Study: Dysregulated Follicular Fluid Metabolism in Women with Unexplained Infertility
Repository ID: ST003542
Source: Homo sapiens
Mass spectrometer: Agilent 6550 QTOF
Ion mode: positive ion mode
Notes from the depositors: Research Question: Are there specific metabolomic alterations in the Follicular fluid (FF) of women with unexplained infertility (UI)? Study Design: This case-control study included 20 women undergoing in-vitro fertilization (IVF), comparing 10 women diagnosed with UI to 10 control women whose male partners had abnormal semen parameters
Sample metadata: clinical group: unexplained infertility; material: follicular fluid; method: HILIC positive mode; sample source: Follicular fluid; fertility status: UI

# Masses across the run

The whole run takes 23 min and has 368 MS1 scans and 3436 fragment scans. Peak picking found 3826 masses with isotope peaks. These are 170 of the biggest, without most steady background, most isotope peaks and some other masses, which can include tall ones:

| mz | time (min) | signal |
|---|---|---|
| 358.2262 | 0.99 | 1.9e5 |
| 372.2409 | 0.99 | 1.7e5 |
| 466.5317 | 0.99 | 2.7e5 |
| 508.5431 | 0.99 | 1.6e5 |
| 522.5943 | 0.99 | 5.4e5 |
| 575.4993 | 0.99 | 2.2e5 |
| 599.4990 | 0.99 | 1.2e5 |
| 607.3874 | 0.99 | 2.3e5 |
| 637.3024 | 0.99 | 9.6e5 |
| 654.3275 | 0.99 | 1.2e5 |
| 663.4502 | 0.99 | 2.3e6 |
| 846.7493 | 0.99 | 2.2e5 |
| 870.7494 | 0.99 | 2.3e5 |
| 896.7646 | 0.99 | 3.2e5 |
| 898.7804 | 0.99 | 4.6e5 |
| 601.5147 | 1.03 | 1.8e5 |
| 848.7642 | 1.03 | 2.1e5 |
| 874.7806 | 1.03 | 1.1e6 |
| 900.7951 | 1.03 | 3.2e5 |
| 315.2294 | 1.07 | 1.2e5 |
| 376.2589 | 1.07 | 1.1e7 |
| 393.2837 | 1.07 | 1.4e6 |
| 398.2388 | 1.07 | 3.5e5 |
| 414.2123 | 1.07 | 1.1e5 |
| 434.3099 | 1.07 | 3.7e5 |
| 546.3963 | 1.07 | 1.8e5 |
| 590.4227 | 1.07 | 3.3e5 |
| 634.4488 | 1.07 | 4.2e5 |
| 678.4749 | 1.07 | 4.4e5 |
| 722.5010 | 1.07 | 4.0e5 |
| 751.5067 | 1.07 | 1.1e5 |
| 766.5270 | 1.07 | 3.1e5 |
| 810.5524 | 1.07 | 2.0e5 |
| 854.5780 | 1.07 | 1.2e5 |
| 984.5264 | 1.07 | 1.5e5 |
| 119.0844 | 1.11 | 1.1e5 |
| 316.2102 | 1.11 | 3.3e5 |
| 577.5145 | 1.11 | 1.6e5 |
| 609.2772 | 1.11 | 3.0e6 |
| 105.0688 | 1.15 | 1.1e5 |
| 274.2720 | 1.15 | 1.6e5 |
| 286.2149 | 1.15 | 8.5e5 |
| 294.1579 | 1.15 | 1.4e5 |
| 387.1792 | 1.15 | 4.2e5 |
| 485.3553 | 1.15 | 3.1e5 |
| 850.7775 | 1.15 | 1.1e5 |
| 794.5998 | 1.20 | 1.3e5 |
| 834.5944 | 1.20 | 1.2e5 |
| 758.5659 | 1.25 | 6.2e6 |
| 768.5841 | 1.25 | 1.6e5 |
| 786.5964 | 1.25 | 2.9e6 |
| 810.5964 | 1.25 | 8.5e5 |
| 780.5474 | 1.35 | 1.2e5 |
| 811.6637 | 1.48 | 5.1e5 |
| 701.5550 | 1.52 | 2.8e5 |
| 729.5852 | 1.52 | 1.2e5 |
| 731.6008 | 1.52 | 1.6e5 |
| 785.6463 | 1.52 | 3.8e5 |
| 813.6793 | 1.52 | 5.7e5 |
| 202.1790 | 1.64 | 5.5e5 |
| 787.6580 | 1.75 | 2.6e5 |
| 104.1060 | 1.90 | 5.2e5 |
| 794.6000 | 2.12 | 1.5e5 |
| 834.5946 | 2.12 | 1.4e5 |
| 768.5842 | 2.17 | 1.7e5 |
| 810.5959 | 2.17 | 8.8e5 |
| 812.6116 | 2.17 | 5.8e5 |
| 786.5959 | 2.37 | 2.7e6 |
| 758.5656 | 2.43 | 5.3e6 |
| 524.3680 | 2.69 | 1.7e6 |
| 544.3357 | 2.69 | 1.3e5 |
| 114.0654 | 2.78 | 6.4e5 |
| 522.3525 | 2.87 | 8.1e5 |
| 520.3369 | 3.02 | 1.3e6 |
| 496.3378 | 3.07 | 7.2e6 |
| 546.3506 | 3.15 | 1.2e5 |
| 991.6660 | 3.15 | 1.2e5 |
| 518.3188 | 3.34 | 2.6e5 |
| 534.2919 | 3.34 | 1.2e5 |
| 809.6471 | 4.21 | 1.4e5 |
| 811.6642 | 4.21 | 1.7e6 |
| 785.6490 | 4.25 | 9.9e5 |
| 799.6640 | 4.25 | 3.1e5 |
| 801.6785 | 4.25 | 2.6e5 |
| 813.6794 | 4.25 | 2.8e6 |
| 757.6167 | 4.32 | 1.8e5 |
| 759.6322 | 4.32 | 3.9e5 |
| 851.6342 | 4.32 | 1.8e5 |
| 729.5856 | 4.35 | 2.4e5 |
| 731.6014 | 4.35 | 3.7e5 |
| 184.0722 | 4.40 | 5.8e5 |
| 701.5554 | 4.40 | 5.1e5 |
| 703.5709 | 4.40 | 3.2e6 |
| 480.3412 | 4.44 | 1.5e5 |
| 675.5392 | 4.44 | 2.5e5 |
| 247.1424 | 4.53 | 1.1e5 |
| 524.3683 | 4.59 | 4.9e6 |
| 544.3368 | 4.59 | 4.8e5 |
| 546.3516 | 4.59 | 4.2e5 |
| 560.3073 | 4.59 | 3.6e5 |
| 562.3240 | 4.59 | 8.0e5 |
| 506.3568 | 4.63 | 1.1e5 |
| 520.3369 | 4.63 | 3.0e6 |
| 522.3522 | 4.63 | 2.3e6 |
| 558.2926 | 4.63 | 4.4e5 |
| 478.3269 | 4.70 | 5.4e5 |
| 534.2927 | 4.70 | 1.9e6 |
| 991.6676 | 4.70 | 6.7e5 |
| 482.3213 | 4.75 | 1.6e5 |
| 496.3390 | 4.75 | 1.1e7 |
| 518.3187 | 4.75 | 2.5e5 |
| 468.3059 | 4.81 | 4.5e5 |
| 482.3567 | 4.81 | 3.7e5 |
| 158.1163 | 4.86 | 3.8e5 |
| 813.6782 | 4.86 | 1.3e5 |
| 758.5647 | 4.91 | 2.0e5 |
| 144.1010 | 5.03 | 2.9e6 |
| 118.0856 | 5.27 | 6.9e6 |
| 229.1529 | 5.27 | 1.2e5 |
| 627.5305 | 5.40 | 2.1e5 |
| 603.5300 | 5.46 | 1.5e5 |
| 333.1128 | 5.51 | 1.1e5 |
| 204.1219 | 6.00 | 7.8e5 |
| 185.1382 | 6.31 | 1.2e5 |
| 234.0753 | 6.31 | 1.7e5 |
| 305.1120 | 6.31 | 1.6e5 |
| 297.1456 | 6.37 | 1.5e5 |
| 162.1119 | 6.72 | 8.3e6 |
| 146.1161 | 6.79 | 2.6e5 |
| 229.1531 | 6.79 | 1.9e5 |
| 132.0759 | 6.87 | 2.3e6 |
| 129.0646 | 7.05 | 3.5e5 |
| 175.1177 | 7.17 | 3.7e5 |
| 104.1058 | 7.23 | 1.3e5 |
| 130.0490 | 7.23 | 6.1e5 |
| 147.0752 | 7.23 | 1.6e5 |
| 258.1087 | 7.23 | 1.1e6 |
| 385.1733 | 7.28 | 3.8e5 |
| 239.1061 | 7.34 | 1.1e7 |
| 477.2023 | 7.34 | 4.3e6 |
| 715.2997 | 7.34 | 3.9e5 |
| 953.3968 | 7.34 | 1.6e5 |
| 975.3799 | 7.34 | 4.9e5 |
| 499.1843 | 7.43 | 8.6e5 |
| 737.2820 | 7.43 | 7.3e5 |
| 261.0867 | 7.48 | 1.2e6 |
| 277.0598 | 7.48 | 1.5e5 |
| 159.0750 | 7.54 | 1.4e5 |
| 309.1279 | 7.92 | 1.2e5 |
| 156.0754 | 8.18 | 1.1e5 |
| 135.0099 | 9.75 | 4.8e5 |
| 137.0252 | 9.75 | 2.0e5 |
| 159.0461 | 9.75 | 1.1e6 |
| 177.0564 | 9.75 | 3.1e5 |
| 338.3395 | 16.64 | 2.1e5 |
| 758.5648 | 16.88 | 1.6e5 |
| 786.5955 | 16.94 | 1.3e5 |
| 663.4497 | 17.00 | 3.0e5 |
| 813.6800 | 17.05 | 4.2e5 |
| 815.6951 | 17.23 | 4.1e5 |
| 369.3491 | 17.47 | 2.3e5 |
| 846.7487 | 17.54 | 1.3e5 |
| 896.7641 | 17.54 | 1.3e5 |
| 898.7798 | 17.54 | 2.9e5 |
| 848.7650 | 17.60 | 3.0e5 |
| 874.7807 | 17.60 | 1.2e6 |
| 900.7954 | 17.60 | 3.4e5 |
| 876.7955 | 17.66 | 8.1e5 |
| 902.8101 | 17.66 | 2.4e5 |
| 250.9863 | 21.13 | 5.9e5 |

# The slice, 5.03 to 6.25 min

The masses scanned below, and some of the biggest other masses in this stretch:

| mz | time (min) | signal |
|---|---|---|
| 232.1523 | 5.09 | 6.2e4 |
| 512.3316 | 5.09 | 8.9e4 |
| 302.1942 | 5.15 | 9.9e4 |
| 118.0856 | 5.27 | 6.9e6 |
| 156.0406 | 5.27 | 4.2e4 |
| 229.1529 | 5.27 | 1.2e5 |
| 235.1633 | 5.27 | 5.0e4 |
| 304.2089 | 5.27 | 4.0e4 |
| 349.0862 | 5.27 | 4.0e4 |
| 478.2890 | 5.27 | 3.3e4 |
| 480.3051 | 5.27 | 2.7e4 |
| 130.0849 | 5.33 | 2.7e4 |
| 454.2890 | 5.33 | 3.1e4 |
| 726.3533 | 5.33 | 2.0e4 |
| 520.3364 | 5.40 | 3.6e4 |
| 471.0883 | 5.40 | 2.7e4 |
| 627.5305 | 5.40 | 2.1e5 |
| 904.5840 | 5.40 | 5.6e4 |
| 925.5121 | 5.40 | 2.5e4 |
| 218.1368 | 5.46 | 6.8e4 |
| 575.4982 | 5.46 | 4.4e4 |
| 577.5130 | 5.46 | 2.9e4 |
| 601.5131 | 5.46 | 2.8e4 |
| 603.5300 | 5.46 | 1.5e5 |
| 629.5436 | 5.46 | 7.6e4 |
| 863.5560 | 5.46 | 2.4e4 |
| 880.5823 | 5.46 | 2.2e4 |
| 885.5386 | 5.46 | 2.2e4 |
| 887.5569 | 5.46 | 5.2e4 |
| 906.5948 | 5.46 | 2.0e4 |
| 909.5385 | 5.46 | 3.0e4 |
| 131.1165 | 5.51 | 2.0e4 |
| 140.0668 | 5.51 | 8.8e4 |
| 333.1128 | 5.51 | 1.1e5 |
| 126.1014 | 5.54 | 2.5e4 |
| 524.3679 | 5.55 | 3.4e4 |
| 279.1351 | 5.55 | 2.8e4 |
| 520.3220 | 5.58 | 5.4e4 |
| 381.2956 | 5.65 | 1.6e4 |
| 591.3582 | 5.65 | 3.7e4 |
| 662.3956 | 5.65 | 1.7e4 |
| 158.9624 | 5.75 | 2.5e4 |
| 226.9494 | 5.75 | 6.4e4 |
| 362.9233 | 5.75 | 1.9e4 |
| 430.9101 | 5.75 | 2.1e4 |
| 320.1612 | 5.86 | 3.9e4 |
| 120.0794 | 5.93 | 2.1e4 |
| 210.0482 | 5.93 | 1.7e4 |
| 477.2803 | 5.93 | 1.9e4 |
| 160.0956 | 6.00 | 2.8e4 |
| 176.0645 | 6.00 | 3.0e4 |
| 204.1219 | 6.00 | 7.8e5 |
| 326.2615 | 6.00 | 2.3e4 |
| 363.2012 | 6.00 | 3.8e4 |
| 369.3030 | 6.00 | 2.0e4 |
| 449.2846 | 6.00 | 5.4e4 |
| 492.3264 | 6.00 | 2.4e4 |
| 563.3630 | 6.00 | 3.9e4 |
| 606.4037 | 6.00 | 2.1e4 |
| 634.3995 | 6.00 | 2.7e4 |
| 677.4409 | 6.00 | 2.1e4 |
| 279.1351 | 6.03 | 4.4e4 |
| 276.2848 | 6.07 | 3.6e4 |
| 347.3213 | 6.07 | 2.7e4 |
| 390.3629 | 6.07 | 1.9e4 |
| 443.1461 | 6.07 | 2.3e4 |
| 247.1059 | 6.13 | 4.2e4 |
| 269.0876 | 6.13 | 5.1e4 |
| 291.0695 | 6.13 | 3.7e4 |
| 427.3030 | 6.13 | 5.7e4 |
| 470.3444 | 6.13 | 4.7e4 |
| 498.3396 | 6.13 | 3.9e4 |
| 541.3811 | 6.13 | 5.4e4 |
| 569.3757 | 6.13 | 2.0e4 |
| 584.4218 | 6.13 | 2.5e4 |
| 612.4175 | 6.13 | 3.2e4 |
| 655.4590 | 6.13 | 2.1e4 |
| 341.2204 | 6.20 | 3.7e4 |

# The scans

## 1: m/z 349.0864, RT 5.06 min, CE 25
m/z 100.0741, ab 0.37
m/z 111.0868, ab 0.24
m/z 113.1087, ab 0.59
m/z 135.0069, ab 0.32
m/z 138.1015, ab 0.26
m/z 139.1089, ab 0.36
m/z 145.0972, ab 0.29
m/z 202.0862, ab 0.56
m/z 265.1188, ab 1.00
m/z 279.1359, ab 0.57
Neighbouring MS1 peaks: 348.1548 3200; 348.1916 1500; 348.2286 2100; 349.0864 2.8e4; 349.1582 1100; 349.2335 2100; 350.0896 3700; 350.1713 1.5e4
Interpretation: Small ions: 138.1015 C7H12N3+. Formula: undetermined. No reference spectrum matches.

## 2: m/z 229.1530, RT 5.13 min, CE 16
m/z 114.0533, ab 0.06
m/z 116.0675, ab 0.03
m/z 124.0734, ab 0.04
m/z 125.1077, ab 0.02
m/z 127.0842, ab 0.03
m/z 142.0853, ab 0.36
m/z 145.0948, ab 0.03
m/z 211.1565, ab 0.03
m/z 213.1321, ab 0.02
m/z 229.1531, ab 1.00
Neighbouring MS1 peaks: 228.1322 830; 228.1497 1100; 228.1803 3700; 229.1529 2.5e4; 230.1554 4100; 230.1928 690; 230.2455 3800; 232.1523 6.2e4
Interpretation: Tentatively Tmap, CC(C(=O)N1CCCC1C(=O)[O-])[N+](C)(C)C (C11H20N2O3, [M+H]+). A better scan would help confirm this.
Assigned peaks: m/z 229.1531 C11H21N2O3+ (precursor) | m/z 145.0948 C6H13N2O2+ | m/z 142.0853 C7H12NO2+ | m/z 114.0533 C5H8NO2+
Chance of each structure for C11H20N2O3 [M+H]+: Tmap, CC(C(=O)N1CCCC1C(=O)[O-])[N+](C)(C)C (67%) | something else (33%)

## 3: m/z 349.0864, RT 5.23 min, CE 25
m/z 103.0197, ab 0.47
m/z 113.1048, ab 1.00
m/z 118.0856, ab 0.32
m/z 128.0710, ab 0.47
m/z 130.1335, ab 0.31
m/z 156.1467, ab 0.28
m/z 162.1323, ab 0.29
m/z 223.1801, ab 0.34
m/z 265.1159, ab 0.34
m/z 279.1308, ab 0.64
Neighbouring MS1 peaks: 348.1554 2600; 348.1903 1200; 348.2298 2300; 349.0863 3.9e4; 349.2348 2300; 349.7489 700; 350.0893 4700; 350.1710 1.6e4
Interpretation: Small ions: 118.0856 C5H12NO2+. Formula: undetermined. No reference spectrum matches.

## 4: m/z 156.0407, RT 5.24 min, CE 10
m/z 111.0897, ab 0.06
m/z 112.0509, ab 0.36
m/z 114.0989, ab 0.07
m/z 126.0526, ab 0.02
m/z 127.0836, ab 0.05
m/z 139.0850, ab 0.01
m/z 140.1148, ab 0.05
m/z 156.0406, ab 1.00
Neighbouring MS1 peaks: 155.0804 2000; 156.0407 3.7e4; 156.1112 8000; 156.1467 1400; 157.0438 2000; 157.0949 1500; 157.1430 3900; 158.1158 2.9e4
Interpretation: Ion formula probably C3H11NO4P+.

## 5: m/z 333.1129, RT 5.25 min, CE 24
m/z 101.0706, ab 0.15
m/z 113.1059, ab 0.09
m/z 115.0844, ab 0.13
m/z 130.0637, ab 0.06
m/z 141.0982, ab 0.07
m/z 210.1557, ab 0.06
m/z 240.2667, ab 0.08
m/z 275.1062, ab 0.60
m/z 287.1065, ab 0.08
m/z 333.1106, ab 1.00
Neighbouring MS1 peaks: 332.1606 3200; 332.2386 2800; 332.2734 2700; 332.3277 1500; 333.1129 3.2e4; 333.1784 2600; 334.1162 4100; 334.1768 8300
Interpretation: Losses from the precursor: CH2O2 to 287.1065. Small ions: 130.0637 C9H8N+, 113.1059 C6H13N2+. Formula: undetermined. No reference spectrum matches.

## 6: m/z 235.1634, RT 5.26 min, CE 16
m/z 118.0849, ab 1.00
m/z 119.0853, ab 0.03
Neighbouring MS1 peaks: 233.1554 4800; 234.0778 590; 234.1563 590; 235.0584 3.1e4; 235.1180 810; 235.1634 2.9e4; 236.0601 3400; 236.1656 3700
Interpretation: Ion formula C10H23N2O4+; adduct and structure open. Class: Carboxylic acids and derivatives.
Assigned peaks: m/z 118.0849 C5H12NO2+

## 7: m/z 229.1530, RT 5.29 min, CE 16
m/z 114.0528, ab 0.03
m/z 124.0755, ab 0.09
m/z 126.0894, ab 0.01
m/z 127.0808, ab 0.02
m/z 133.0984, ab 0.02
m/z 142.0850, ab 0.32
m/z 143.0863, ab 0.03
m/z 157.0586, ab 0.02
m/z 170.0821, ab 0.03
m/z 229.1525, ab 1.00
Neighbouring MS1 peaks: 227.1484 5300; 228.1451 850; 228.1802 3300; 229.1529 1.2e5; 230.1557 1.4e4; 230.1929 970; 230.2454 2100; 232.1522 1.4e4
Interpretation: Tentatively Tmap, CC(C(=O)N1CCCC1C(=O)[O-])[N+](C)(C)C (C11H20N2O3, [M+H]+). A better scan would help confirm this.
Assigned peaks: m/z 229.1525 C11H21N2O3+ (precursor) | m/z 157.0586 C6H9N2O3+ | m/z 142.0850 C7H12NO2+
Chance of each structure for C11H20N2O3 [M+H]+: Tmap, CC(C(=O)N1CCCC1C(=O)[O-])[N+](C)(C)C (67%) | something else (33%)

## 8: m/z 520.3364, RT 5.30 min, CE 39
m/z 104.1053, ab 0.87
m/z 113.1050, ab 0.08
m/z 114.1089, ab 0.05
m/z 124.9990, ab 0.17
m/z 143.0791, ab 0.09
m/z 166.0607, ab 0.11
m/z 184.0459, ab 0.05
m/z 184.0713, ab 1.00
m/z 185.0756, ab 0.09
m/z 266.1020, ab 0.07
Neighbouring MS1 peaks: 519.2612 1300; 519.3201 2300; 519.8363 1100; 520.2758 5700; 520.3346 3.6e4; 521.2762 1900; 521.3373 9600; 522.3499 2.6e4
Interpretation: C26H51NO7P+; most likely C26H50NO7P as [M+H]+. No structure assigned. Class: Glycerophospholipids.
Assigned peaks: m/z 184.0713 C5H15NO4P+ | m/z 166.0607 C5H13NO3P+ | m/z 124.9990 C2H6O4P+ | m/z 104.1053 C5H14NO+

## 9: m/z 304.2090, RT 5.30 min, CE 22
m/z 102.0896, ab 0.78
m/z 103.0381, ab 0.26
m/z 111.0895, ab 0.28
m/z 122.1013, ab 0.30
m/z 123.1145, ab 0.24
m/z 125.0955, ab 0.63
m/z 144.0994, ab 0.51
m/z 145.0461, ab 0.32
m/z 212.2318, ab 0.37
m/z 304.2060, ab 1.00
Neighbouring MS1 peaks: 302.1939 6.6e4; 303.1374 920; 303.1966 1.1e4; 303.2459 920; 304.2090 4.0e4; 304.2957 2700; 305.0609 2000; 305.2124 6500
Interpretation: Small ions: 103.0381 C4H7O3+. Formula: undetermined. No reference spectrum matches.

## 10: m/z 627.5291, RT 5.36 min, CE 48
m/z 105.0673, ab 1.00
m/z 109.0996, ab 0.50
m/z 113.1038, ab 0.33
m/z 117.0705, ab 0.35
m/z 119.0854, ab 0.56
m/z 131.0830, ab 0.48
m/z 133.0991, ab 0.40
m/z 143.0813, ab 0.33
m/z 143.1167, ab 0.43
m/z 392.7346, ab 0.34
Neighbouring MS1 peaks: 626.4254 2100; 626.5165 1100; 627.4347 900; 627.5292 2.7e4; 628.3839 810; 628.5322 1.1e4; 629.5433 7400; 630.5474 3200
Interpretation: Small ions: 143.1167 C7H15N2O+, 109.0996 C8H13+. Formula: undetermined. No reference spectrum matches.

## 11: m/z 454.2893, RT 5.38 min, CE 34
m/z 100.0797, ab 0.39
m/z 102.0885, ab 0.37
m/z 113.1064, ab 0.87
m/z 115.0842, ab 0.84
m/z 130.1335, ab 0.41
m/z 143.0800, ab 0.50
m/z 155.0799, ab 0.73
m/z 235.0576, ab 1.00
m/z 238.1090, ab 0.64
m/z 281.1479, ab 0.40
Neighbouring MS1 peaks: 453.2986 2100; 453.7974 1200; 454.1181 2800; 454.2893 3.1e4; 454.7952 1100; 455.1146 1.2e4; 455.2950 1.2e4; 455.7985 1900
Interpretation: Small ions: 155.0799 C7H11N2O2+, 143.0800 C6H11N2O2+, 113.1064 C6H13N2+. Formula: undetermined. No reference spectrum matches.

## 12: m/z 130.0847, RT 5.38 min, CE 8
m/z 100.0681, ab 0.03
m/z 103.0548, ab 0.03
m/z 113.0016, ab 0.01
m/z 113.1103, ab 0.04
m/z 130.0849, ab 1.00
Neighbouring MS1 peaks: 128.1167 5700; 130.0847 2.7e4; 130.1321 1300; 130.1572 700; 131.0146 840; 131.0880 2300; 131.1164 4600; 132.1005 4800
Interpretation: Ion formula probably C6H12NO2+. Possibly formed in the source.

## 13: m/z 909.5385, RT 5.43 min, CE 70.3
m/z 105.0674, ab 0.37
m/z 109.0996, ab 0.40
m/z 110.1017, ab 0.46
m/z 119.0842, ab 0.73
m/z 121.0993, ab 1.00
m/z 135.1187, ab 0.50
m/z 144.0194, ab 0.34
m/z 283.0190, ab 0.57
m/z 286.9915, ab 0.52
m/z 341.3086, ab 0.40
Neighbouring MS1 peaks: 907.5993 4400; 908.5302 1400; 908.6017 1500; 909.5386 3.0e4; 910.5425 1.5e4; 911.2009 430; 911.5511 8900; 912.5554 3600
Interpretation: Ion formula probably C47H83NaO13P+. This spectrum alone may not be enough to confirm it.
Assigned peaks: m/z 121.0993 C9H13+ | m/z 119.0842 C9H11+ | m/z 109.0996 C8H13+

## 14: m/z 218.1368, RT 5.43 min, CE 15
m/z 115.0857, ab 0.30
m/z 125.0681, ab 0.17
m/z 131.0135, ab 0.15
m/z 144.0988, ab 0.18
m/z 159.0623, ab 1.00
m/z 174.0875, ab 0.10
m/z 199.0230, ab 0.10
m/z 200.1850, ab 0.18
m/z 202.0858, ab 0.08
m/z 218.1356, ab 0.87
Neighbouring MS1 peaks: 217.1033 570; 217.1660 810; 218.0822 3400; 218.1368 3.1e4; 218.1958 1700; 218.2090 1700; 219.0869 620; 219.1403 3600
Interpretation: Ion formula probably C10H20NO4+. Much of the strong signal is not assigned to this ion.

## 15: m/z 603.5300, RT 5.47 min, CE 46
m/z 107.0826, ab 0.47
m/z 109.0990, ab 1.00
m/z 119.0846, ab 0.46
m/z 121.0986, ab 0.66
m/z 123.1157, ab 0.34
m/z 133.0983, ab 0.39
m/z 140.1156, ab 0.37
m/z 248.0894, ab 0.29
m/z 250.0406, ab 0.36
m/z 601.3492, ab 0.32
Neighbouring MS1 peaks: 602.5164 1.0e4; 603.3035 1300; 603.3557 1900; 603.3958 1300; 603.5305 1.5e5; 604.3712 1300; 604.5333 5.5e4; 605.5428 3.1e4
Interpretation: Small ions: 123.1157 C9H15+, 119.0846 C9H11+. Formula: undetermined. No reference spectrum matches.

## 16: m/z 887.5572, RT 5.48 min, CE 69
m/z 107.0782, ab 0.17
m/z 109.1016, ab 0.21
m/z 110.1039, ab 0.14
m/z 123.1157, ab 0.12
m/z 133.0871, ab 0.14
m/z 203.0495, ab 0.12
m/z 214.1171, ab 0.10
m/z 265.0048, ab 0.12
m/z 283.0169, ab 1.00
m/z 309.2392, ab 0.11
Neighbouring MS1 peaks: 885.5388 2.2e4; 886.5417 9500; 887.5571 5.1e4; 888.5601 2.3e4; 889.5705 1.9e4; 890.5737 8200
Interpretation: Elutes with scan 13, and the two masses fit one molecule, C47H83O13P, as [M+Na]+ there and [M+H]+ here. From this scan alone: A weak lead: PI 36:1, C45H85O13P, [M+Na]+.
Assigned peaks: m/z 309.2392 C19H33O3+ | m/z 283.0169 C6H13NaO9P+ | m/z 123.1157 C9H15+

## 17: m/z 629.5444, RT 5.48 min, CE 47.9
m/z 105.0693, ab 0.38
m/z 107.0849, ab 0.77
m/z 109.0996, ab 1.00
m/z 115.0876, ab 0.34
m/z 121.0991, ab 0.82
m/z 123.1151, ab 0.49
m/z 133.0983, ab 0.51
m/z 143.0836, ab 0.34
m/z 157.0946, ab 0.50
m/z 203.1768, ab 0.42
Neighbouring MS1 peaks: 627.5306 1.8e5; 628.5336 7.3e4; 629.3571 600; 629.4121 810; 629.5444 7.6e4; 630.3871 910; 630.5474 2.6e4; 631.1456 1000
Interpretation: Small ions: 143.0836 C11H11+, 123.1151 C9H15+, 109.0996 C8H13+, 107.0849 C8H11+, 105.0693 C8H9+. Formula: undetermined. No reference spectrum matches.

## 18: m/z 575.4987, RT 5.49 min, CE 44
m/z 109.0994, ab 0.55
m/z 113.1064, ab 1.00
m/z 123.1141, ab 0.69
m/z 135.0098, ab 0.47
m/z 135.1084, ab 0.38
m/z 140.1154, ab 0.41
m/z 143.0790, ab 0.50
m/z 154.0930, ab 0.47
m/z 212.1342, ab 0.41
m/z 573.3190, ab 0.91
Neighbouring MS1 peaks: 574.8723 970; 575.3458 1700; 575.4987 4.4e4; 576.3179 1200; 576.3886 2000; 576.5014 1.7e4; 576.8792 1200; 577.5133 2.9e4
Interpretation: Small ions: 113.1064 C6H13N2+. Formula: undetermined. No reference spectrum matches.

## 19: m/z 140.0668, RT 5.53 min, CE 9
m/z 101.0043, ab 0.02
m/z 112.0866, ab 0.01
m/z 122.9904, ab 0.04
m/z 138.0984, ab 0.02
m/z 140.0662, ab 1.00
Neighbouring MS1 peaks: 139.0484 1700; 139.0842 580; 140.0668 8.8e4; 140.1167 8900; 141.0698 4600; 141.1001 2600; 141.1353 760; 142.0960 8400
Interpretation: Ion formula probably C5H11NNaO2+. Another ion of the same compound would help confirm this.

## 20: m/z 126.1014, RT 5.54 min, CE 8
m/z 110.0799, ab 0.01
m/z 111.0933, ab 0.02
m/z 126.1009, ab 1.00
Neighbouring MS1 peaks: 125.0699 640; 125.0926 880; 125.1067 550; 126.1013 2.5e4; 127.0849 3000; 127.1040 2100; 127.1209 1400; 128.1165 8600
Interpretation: Ion formula probably C6H12N3+. Possibly formed in the source.

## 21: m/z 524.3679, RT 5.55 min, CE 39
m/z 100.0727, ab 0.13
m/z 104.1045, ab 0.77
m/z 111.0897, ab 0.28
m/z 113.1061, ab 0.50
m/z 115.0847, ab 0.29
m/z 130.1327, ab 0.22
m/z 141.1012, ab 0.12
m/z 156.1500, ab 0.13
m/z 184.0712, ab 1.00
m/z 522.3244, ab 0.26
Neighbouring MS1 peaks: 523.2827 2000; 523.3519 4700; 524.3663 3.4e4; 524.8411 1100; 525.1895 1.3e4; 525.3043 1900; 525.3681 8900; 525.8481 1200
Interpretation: Ion formula C26H55NO7P+; adduct and structure open.

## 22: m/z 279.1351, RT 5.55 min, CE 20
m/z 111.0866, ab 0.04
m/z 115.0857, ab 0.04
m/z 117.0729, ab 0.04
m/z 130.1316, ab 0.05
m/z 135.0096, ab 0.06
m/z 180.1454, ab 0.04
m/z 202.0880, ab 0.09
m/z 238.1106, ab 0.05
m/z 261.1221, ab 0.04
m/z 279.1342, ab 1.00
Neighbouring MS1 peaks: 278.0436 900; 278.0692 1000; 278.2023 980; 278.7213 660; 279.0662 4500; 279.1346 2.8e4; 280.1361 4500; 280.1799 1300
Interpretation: Small ions: 115.0857 C5H11N2O+. Formula: undetermined. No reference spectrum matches.

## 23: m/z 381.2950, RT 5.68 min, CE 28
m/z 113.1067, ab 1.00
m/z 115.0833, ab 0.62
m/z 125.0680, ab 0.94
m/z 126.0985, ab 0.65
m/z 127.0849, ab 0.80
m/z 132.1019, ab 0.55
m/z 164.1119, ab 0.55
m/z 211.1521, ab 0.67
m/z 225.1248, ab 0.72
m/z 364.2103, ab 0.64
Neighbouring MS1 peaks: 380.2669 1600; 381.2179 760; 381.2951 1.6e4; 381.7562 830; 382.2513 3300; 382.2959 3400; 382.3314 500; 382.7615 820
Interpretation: Small ions: 127.0849 C6H11N2O+, 113.1067 C6H13N2+. Formula: undetermined. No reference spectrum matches.

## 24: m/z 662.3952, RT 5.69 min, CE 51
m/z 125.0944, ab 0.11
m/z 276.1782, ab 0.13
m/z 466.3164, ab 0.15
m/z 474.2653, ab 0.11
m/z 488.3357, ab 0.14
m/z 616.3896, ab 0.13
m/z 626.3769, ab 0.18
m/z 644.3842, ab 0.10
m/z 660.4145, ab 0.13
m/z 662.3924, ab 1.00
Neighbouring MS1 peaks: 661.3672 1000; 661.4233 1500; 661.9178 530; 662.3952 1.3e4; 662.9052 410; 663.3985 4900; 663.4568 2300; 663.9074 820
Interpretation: Losses from the precursor: H2O to 644.3842, CH2O2 to 616.3896. Formula: undetermined. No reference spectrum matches.

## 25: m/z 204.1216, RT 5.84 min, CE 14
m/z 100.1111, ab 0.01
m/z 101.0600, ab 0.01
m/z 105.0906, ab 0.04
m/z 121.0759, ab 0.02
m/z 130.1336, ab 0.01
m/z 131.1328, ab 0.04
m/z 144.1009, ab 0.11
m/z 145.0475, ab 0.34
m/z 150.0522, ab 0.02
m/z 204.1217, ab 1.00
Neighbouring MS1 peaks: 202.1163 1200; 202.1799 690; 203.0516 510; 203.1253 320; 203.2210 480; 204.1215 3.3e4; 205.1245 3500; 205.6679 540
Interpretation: Ion formula C9H18NO4+; adduct and structure open.
Assigned peaks: m/z 204.1217 C9H18NO4+ (precursor) | m/z 145.0475 C6H9O4+ | m/z 144.1009 C7H14NO2+ | m/z 105.0906 C5H13O2+

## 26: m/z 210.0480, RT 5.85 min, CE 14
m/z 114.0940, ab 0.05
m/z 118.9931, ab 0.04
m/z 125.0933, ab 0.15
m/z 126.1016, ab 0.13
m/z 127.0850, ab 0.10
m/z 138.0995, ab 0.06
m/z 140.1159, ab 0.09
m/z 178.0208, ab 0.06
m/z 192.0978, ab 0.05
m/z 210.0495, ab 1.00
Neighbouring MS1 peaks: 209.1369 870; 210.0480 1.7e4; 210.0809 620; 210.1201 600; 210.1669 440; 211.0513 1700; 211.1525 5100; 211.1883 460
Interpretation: Losses from the precursor: CH4O to 178.0208. Formula: undetermined. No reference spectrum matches.

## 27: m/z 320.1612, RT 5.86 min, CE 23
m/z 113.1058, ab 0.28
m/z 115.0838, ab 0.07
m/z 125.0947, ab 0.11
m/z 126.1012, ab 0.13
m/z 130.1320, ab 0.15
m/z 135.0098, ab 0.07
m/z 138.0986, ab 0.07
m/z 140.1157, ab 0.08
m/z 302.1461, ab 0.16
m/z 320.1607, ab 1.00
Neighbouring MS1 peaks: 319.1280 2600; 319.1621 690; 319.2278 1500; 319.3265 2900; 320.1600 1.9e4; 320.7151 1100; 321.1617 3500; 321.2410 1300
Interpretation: Small ions: 126.1012 C6H12N3+, 125.0947 C8H13O+, 113.1058 C6H13N2+. Formula: undetermined. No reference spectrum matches.

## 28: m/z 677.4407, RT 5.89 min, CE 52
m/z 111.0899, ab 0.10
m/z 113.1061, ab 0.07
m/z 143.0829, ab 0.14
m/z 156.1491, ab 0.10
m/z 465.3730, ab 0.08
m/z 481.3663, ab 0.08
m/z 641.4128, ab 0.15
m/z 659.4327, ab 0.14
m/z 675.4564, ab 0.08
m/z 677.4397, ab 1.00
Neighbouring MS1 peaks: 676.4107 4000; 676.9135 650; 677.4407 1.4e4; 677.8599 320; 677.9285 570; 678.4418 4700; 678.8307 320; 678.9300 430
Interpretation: Small ions: 113.1061 C6H13N2+. Formula: undetermined. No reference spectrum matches.

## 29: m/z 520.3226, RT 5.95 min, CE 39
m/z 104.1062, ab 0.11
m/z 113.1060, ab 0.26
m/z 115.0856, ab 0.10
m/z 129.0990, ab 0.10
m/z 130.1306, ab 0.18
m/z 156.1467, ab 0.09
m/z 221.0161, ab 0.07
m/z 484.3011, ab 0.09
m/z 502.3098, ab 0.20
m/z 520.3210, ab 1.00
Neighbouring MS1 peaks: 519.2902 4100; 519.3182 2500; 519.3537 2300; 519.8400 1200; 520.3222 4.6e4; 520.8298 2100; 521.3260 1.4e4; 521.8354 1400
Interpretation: Losses from the precursor: H2O to 502.3098, 2 H2O to 484.3011. Small ions: 115.0856 C5H11N2O+, 113.1060 C6H13N2+, 104.1062 C5H14NO+. Possible markers: 104.1062 (choline). Formula: undetermined. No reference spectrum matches.

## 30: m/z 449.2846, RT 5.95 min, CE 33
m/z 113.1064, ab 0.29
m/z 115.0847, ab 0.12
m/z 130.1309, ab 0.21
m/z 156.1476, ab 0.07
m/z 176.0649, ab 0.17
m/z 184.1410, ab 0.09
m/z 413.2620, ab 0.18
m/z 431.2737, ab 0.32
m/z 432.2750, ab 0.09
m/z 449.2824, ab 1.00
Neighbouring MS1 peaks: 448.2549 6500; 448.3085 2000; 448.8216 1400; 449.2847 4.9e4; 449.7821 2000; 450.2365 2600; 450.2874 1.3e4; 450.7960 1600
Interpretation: Losses from the precursor: H2O to 431.2737, 2 H2O to 413.2620. Small ions: 156.1476 C8H18N3+, 113.1064 C6H13N2+. Formula: undetermined. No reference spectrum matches.

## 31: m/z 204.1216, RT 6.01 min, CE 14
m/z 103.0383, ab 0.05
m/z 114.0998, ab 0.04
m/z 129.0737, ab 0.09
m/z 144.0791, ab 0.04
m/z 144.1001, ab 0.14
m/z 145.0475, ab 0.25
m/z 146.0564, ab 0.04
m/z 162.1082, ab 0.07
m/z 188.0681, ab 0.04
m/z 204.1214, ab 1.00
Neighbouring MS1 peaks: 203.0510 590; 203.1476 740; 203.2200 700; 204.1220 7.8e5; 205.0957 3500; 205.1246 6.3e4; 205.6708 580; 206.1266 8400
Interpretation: C9H18NO4+; most likely C9H18NO4 as [M]+. No structure assigned.
Assigned peaks: m/z 204.1214 C9H18NO4+ (precursor) | m/z 145.0475 C6H9O4+ | m/z 144.1001 C7H14NO2+ | m/z 103.0383 C4H7O3+
Chance of each structure for C9H18NO4 [M+H]+: Acetylcarnitine, CC(=O)OC(CC(=O)O)C[N+](C)(C)C (11%) | something else (89%)

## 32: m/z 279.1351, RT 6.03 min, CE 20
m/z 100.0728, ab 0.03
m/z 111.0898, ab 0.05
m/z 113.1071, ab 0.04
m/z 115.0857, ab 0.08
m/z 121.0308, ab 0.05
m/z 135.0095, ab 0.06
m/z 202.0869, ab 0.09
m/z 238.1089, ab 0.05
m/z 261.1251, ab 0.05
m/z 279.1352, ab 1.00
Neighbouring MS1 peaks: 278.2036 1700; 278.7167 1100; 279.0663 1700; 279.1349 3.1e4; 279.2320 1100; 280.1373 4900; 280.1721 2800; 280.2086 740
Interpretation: Losses from the precursor: H2O to 261.1251. Ranked ion formulas (unconfirmed): C11H23N2O4S+, score 0.62. Top candidate: [M+H]+ of C11H22N2O4S. If C11H23N2O4S+: assigned product ions: 261.1251 C11H21N2O3S+, 238.1089 C9H20NO4S+, 202.0869 C9H16NO2S+, 135.0095 C4H7O3S+, 121.0308 C4H9O2S+, 115.0857 C5H11N2O+, 113.1071 C6H13N2+, 111.0898 C6H11N2+. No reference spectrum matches.

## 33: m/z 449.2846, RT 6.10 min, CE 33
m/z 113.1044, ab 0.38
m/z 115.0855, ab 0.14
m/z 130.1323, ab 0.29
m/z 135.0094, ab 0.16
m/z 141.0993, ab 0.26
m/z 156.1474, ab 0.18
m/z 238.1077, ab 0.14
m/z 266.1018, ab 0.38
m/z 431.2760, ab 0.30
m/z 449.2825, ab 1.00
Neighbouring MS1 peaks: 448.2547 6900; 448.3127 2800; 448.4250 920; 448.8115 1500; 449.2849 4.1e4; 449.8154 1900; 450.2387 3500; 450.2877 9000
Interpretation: Small ions: 130.1323 C6H16N3+, 115.0855 C5H11N2O+. Formula: undetermined. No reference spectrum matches.

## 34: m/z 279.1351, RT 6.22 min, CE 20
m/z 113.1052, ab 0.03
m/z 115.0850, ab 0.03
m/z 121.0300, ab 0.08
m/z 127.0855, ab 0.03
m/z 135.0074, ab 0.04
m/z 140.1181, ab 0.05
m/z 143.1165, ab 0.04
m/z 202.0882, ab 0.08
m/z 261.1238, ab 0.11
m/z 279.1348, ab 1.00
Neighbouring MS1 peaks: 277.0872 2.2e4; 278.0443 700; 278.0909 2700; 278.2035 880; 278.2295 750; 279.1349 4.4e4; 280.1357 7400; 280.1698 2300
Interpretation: Losses from the precursor: H2O to 261.1238. Small ions: 143.1165 C7H15N2O+, 127.0855 C6H11N2O+, 115.0850 C5H11N2O+. Formula: undetermined. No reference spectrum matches.

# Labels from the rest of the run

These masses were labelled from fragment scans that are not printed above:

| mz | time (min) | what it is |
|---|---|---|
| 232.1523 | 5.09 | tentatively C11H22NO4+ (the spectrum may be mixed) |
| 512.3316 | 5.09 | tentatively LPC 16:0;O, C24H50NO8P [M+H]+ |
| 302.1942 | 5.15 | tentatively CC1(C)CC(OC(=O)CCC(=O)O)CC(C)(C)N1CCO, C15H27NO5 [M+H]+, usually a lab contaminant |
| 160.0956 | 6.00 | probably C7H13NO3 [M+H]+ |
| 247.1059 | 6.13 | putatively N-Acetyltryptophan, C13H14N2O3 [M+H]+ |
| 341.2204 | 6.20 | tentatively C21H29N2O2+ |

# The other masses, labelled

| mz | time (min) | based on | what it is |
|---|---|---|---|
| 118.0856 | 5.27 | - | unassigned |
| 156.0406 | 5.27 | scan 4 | tentatively C3H11NO4P+ |
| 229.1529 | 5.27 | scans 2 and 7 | tentatively Tmap, C11H20N2O3 [M+H]+ |
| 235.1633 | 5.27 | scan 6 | C10H23N2O4+ |
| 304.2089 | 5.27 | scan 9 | unassigned |
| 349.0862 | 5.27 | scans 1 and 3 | unassigned |
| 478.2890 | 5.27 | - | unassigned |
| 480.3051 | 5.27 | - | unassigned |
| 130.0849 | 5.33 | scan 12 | tentatively C6H12NO2+ |
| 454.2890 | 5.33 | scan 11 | unassigned |
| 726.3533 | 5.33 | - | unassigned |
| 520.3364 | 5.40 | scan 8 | probably C26H50NO7P [M+H]+ |
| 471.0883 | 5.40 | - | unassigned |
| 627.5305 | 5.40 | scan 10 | unassigned |
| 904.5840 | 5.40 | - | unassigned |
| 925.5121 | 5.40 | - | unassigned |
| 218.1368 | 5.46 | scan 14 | tentatively C10H20NO4+ (the spectrum may be mixed) |
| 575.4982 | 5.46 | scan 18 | unassigned |
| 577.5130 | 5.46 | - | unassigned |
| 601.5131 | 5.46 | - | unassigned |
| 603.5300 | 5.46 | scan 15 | unassigned |
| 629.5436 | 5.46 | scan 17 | unassigned |
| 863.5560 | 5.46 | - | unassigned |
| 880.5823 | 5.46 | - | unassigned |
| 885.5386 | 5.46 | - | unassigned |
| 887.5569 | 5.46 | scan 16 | tentatively PI 36:1, C45H85O13P [M+Na]+ |
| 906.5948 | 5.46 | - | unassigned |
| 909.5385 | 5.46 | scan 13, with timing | tentatively C47H83NaO13P+, though it may just be [M+2Na-H]+ of the molecule that gives 887.5569 (tentatively PI 36:1) |
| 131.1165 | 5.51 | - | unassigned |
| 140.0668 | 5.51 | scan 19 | tentatively C5H11NNaO2+ |
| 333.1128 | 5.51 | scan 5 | unassigned |
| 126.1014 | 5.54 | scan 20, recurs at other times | tentatively C6H12N3+ (perhaps background, or a peak's tail) |
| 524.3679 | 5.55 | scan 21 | probably C26H55NO7P+ |
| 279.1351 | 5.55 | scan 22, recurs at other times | unassigned (perhaps background, or a peak's tail) |
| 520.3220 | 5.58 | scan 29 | unassigned |
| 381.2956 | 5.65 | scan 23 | unassigned |
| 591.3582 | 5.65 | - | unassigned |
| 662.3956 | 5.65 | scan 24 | unassigned |
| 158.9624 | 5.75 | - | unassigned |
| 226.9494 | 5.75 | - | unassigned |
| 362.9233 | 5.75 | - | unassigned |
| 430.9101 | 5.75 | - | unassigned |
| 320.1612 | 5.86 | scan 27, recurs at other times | unassigned (perhaps background, or a peak's tail) |
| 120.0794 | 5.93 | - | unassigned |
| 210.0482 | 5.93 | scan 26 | unassigned |
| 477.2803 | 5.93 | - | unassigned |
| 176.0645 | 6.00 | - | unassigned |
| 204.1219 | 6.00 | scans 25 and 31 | probably C9H18NO4 [M]+ |
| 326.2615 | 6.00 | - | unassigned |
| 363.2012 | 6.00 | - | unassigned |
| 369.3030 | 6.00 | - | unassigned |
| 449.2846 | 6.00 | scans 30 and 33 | unassigned |
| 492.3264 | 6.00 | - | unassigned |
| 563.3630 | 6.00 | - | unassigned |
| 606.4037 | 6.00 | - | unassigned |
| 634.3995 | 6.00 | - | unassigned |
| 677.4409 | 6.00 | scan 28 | unassigned |
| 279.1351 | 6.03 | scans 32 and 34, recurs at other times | unassigned (perhaps background, or a peak's tail) |
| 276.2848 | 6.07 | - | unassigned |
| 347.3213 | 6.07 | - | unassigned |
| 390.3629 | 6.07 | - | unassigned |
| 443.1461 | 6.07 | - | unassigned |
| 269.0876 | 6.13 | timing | probably [M+Na]+ of the molecule that gives 247.1059 (putatively N-Acetyltryptophan) |
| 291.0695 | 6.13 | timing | probably [M+2Na-H]+ of the molecule that gives 247.1059 (putatively N-Acetyltryptophan) |
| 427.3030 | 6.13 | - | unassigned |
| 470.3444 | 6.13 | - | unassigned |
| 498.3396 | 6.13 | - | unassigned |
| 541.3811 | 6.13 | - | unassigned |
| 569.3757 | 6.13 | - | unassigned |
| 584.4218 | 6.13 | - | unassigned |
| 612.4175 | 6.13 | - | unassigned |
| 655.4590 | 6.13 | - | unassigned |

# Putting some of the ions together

- At 6.13 min, 3 masses probably come from one molecule, putatively N-Acetyltryptophan (C13H14N2O3): 247.1059 [M+H]+, 269.0876 [M+Na]+ and 291.0695 [M+2Na-H]+.